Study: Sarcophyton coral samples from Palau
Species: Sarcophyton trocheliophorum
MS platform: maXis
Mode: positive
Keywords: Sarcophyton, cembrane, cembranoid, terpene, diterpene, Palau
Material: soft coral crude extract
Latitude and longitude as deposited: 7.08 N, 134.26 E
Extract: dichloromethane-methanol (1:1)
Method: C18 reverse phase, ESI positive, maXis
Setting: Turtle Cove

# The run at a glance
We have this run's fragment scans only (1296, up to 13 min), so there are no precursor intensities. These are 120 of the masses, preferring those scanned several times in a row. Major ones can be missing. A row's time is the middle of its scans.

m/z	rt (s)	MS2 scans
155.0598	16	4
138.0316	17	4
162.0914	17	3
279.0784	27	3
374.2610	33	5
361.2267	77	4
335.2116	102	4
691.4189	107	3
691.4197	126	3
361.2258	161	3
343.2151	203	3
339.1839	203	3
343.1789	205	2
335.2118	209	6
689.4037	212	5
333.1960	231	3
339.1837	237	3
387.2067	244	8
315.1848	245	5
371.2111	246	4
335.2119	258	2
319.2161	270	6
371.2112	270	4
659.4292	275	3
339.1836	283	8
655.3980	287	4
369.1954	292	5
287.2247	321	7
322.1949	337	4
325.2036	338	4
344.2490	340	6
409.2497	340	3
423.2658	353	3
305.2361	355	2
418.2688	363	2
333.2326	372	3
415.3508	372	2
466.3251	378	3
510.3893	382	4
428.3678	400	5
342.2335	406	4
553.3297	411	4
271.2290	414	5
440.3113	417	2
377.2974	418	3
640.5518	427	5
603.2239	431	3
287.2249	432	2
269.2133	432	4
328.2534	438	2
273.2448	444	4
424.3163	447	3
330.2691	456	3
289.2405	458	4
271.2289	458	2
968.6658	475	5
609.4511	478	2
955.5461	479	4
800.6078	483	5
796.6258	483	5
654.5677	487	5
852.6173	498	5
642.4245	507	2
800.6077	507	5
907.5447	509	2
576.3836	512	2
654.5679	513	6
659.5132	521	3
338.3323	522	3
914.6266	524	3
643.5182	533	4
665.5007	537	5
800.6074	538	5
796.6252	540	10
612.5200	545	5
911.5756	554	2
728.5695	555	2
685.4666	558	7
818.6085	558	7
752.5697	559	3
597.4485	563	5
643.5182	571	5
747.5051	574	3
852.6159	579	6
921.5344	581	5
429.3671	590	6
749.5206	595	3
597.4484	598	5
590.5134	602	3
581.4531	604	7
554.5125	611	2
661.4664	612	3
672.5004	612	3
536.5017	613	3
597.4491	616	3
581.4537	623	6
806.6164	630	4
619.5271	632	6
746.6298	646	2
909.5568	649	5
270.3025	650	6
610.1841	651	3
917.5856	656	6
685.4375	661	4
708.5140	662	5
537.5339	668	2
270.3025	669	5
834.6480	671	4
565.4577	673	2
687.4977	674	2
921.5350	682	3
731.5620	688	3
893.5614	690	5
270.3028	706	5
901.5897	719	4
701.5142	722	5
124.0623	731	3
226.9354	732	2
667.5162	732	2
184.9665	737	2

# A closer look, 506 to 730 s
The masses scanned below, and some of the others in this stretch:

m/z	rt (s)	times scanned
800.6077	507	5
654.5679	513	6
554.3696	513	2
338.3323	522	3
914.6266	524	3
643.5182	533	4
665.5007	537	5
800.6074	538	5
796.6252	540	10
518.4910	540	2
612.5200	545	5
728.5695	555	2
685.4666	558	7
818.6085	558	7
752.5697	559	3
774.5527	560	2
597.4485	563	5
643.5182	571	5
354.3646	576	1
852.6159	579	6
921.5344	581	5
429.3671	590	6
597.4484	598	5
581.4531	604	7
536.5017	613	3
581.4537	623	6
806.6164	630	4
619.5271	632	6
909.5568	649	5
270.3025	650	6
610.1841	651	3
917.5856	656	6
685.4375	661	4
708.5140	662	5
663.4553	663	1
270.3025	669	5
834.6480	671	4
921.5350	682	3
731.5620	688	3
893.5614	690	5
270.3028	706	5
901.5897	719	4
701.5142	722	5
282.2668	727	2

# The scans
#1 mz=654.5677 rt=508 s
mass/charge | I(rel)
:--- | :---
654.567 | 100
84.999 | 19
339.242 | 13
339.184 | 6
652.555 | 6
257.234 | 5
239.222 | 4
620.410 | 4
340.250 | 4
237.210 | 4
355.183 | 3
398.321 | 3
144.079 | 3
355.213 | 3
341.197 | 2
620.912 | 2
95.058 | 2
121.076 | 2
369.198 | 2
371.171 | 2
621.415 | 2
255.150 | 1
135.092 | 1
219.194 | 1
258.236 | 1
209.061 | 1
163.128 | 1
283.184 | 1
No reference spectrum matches. No confident formula. Small ions: 135.092 C8H11N2+, 121.076 C7H9N2+.

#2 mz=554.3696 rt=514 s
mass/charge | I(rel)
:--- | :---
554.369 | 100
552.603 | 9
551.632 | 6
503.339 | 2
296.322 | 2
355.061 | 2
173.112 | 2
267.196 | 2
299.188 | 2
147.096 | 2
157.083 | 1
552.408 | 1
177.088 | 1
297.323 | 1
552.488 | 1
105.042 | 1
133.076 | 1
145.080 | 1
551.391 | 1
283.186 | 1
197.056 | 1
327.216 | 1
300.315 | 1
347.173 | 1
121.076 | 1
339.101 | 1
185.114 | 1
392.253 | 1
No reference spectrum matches. No confident formula. Small ions: 121.076 C7H9N2+.

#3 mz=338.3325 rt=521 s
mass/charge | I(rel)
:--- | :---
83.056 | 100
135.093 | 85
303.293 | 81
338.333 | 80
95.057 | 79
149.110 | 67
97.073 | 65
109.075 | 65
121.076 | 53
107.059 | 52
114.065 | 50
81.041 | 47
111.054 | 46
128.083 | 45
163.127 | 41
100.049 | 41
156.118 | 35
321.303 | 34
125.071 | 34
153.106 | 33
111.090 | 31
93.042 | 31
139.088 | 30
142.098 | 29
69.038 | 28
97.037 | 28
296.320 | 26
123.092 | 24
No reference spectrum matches. No confident formula. Small ions: 125.071 C6H9N2O+, 123.092 C7H11N2+, 121.076 C7H9N2+.

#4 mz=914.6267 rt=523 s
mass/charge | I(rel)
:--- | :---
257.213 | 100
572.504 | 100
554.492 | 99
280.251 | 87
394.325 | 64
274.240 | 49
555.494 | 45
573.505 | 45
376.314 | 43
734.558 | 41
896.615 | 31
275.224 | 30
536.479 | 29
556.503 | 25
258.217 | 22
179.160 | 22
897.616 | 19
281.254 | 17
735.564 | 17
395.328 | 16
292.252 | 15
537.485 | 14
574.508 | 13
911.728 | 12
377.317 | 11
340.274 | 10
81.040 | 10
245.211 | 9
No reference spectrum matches. No confident formula. Losses from the precursor: H2O to 896.615.

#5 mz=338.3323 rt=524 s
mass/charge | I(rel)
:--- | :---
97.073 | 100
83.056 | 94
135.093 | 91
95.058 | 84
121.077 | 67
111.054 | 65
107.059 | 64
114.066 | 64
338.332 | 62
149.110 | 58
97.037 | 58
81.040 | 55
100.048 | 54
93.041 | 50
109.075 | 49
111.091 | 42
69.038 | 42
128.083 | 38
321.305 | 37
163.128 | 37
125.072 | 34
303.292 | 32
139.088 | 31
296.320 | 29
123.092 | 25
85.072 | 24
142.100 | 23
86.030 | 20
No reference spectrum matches. No confident formula. Losses from the precursor: NH3 to 321.305, C2H2O to 296.320. Small ions: 123.092 C7H11N2+, 121.077 C7H9N2+, 114.066 C4H8N3O+.

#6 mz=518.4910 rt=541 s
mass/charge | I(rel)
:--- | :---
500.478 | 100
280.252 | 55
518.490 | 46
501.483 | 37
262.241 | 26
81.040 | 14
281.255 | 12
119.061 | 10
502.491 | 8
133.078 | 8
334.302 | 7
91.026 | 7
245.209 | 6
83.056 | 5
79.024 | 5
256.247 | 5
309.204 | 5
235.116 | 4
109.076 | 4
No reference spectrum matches. No confident formula. Losses from the precursor: H2O to 500.478. Small ions: 119.061 C7H7N2+.

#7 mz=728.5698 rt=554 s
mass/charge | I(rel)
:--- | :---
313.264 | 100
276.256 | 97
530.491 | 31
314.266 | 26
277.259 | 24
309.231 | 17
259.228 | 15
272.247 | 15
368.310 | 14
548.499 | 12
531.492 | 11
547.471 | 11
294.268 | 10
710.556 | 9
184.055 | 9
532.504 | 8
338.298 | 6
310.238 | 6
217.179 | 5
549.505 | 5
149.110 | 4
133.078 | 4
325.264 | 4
Best ion formula, uncertain: C41H78NO9+. This scan alone may not settle the call.

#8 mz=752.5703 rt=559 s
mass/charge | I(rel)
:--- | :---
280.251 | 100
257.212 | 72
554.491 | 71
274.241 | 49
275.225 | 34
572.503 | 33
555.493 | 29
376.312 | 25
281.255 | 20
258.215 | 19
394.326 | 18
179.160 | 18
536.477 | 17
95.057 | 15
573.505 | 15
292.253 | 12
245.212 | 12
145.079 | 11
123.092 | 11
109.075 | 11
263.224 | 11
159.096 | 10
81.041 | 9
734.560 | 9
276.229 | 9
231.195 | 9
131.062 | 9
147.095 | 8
Best ion formula, uncertain: C43H78NO9+. Another ion of the same compound would help confirm this.

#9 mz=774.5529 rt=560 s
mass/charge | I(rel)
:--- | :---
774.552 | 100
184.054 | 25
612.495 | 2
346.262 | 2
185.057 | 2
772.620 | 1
Best ion formula, uncertain: C43H77NNaO9+. This scan alone may not settle the call.

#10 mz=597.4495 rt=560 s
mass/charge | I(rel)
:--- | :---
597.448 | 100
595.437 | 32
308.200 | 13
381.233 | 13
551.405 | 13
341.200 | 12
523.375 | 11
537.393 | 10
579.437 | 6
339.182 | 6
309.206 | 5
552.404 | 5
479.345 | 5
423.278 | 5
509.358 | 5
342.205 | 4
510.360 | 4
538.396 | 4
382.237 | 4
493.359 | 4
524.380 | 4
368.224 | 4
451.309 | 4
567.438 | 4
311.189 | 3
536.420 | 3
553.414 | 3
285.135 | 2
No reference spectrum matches. No confident formula. Losses from the precursor: H2O to 579.437, CH2O to 567.438.

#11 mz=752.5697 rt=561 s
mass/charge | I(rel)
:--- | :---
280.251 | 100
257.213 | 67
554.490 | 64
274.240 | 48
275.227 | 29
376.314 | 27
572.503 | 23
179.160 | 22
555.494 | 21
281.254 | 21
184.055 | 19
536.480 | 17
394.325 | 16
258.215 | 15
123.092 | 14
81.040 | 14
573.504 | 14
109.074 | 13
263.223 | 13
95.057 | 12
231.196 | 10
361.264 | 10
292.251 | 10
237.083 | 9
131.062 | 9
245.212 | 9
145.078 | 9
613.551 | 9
Best ion formula, uncertain: C43H78NO9+. Another ion of the same compound would help confirm this.

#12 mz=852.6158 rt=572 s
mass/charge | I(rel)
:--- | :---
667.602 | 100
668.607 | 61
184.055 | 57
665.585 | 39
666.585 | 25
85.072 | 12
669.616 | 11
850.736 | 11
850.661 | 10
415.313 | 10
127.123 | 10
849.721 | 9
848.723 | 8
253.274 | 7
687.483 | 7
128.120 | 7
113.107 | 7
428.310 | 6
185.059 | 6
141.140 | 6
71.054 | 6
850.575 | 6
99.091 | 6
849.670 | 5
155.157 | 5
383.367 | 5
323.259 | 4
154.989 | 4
Best ion formula, uncertain: C48H87NO9P+.
Peak formulas, by exact mass:
  154.989: C6H4O3P+
  323.259: C20H35O3+
  383.367: C28H47+
  667.602: C45H79O3+
  669.616: C45H81O3+

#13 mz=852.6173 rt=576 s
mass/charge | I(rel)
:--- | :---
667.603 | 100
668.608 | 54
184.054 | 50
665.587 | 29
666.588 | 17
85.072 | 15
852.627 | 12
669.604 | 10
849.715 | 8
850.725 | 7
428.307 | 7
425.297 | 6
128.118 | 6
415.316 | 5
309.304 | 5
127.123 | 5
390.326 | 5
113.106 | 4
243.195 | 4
Best ion formula, uncertain: C48H87NO9P+.
Peak formulas, by exact mass:
  243.195: C14H27O3+
  665.587: C45H77O3+
  667.603: C45H79O3+
  669.604: C41H81O6+

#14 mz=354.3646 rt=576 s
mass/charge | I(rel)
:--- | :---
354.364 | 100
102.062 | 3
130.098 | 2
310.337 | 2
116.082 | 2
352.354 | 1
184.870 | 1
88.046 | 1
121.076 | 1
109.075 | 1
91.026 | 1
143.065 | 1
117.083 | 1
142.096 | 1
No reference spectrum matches. No confident formula. Small ions: 121.076 C7H9N2+, 116.082 C4H10N3O+.

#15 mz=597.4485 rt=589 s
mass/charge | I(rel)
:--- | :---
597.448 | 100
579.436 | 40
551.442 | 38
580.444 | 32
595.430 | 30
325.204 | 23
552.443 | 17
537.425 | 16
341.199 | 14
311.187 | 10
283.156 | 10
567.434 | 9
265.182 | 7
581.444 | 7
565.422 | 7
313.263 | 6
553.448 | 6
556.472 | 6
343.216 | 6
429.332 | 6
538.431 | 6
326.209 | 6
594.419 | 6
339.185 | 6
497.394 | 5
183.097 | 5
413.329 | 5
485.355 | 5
C33H61N2O7+ fits the precursor's mass; [M+H]+ of C33H60N2O7. Structure not assigned.
Peak formulas, by exact mass:
  183.097: C5H15N2O5+
  265.182: C19H23N+•
  283.156: C18H21NO2+•
  311.187: C20H25NO2+•
  313.263: C21H33N2+
  325.204: C21H27NO2+•
  429.332: C23H45N2O5+
  497.394: C28H53N2O5+
  537.425: C31H57N2O5+ (C2H4O2 lost)
  551.442: C32H59N2O5+ (CH2O2 lost)
  565.422: C32H57N2O6+ (CH4O lost)
  579.436: C33H59N2O6+ (H2O lost)
  580.444: C33H60N2O6+•
  597.448: C33H61N2O7+ (precursor)

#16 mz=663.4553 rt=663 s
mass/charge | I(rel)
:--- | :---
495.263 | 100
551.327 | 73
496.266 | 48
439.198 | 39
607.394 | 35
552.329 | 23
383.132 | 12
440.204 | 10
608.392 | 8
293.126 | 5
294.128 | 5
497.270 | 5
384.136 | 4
Tris(2,4-di-tert-butylphenyl)phosphate, C42H63O4P, [M+H]+, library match (level 2). SMILES CC(C)(C)c1cc(C(C)(C)C)ccc1OP(=O)(Oc1ccc(C(C)(C)C)cc1C(C)(C)C)Oc1ccc(C(C)(C)C)cc1C(C)(C)C A positional isomer or stereoisomer could give the same spectrum. Compound class: Organic acids and derivatives / Organic phosphoric acids and derivatives.
Peak formulas, by exact mass:
  551.327: C34H48O4P+

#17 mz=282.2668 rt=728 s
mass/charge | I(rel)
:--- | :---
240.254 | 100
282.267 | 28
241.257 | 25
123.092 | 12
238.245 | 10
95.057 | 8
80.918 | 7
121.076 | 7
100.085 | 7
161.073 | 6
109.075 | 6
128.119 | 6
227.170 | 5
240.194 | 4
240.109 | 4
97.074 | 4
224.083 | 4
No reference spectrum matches. No confident formula. Small ions: 123.092 C7H11N2+.

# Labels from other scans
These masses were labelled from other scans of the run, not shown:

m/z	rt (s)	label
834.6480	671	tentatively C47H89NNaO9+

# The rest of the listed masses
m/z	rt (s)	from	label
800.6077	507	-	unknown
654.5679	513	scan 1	unknown
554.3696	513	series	likely an ethoxylated polymer, one of a series with steps of C2H4O
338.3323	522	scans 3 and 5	unknown
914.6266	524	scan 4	unknown
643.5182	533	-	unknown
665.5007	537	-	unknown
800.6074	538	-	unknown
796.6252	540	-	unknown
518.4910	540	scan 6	unknown
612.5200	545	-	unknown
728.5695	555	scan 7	tentatively C41H78NO9+
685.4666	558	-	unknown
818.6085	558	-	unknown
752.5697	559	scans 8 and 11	tentatively C43H78NO9+
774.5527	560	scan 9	tentatively C43H77NNaO9+
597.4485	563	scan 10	unknown
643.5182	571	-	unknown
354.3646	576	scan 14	unknown
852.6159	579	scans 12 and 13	tentatively C48H87NO9P+
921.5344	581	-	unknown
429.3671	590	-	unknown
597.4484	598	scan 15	probably C33H60N2O7 [M+H]+
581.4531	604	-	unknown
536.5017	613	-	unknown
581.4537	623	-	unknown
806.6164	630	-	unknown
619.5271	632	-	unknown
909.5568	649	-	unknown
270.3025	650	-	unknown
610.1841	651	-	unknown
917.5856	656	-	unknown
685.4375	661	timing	probably [M+Na]+ of the molecule that gives 663.4553 (putatively Tris(2,4-di-tert-butylphenyl)phosphate), usually a lab contaminant
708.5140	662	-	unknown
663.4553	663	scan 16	putatively Tris(2,4-di-tert-butylphenyl)phosphate, C42H63O4P [M+H]+, usually a lab contaminant
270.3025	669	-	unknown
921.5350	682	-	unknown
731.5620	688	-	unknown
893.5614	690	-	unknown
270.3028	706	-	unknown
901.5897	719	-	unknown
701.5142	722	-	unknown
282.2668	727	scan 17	unknown

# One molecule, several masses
- At 663 s, 2 masses probably come from one molecule, putatively Tris(2,4-di-tert-butylphenyl)phosphate (C42H63O4P), usually a lab contaminant: 663.4553 [M+H]+ and 685.4375 [M+Na]+.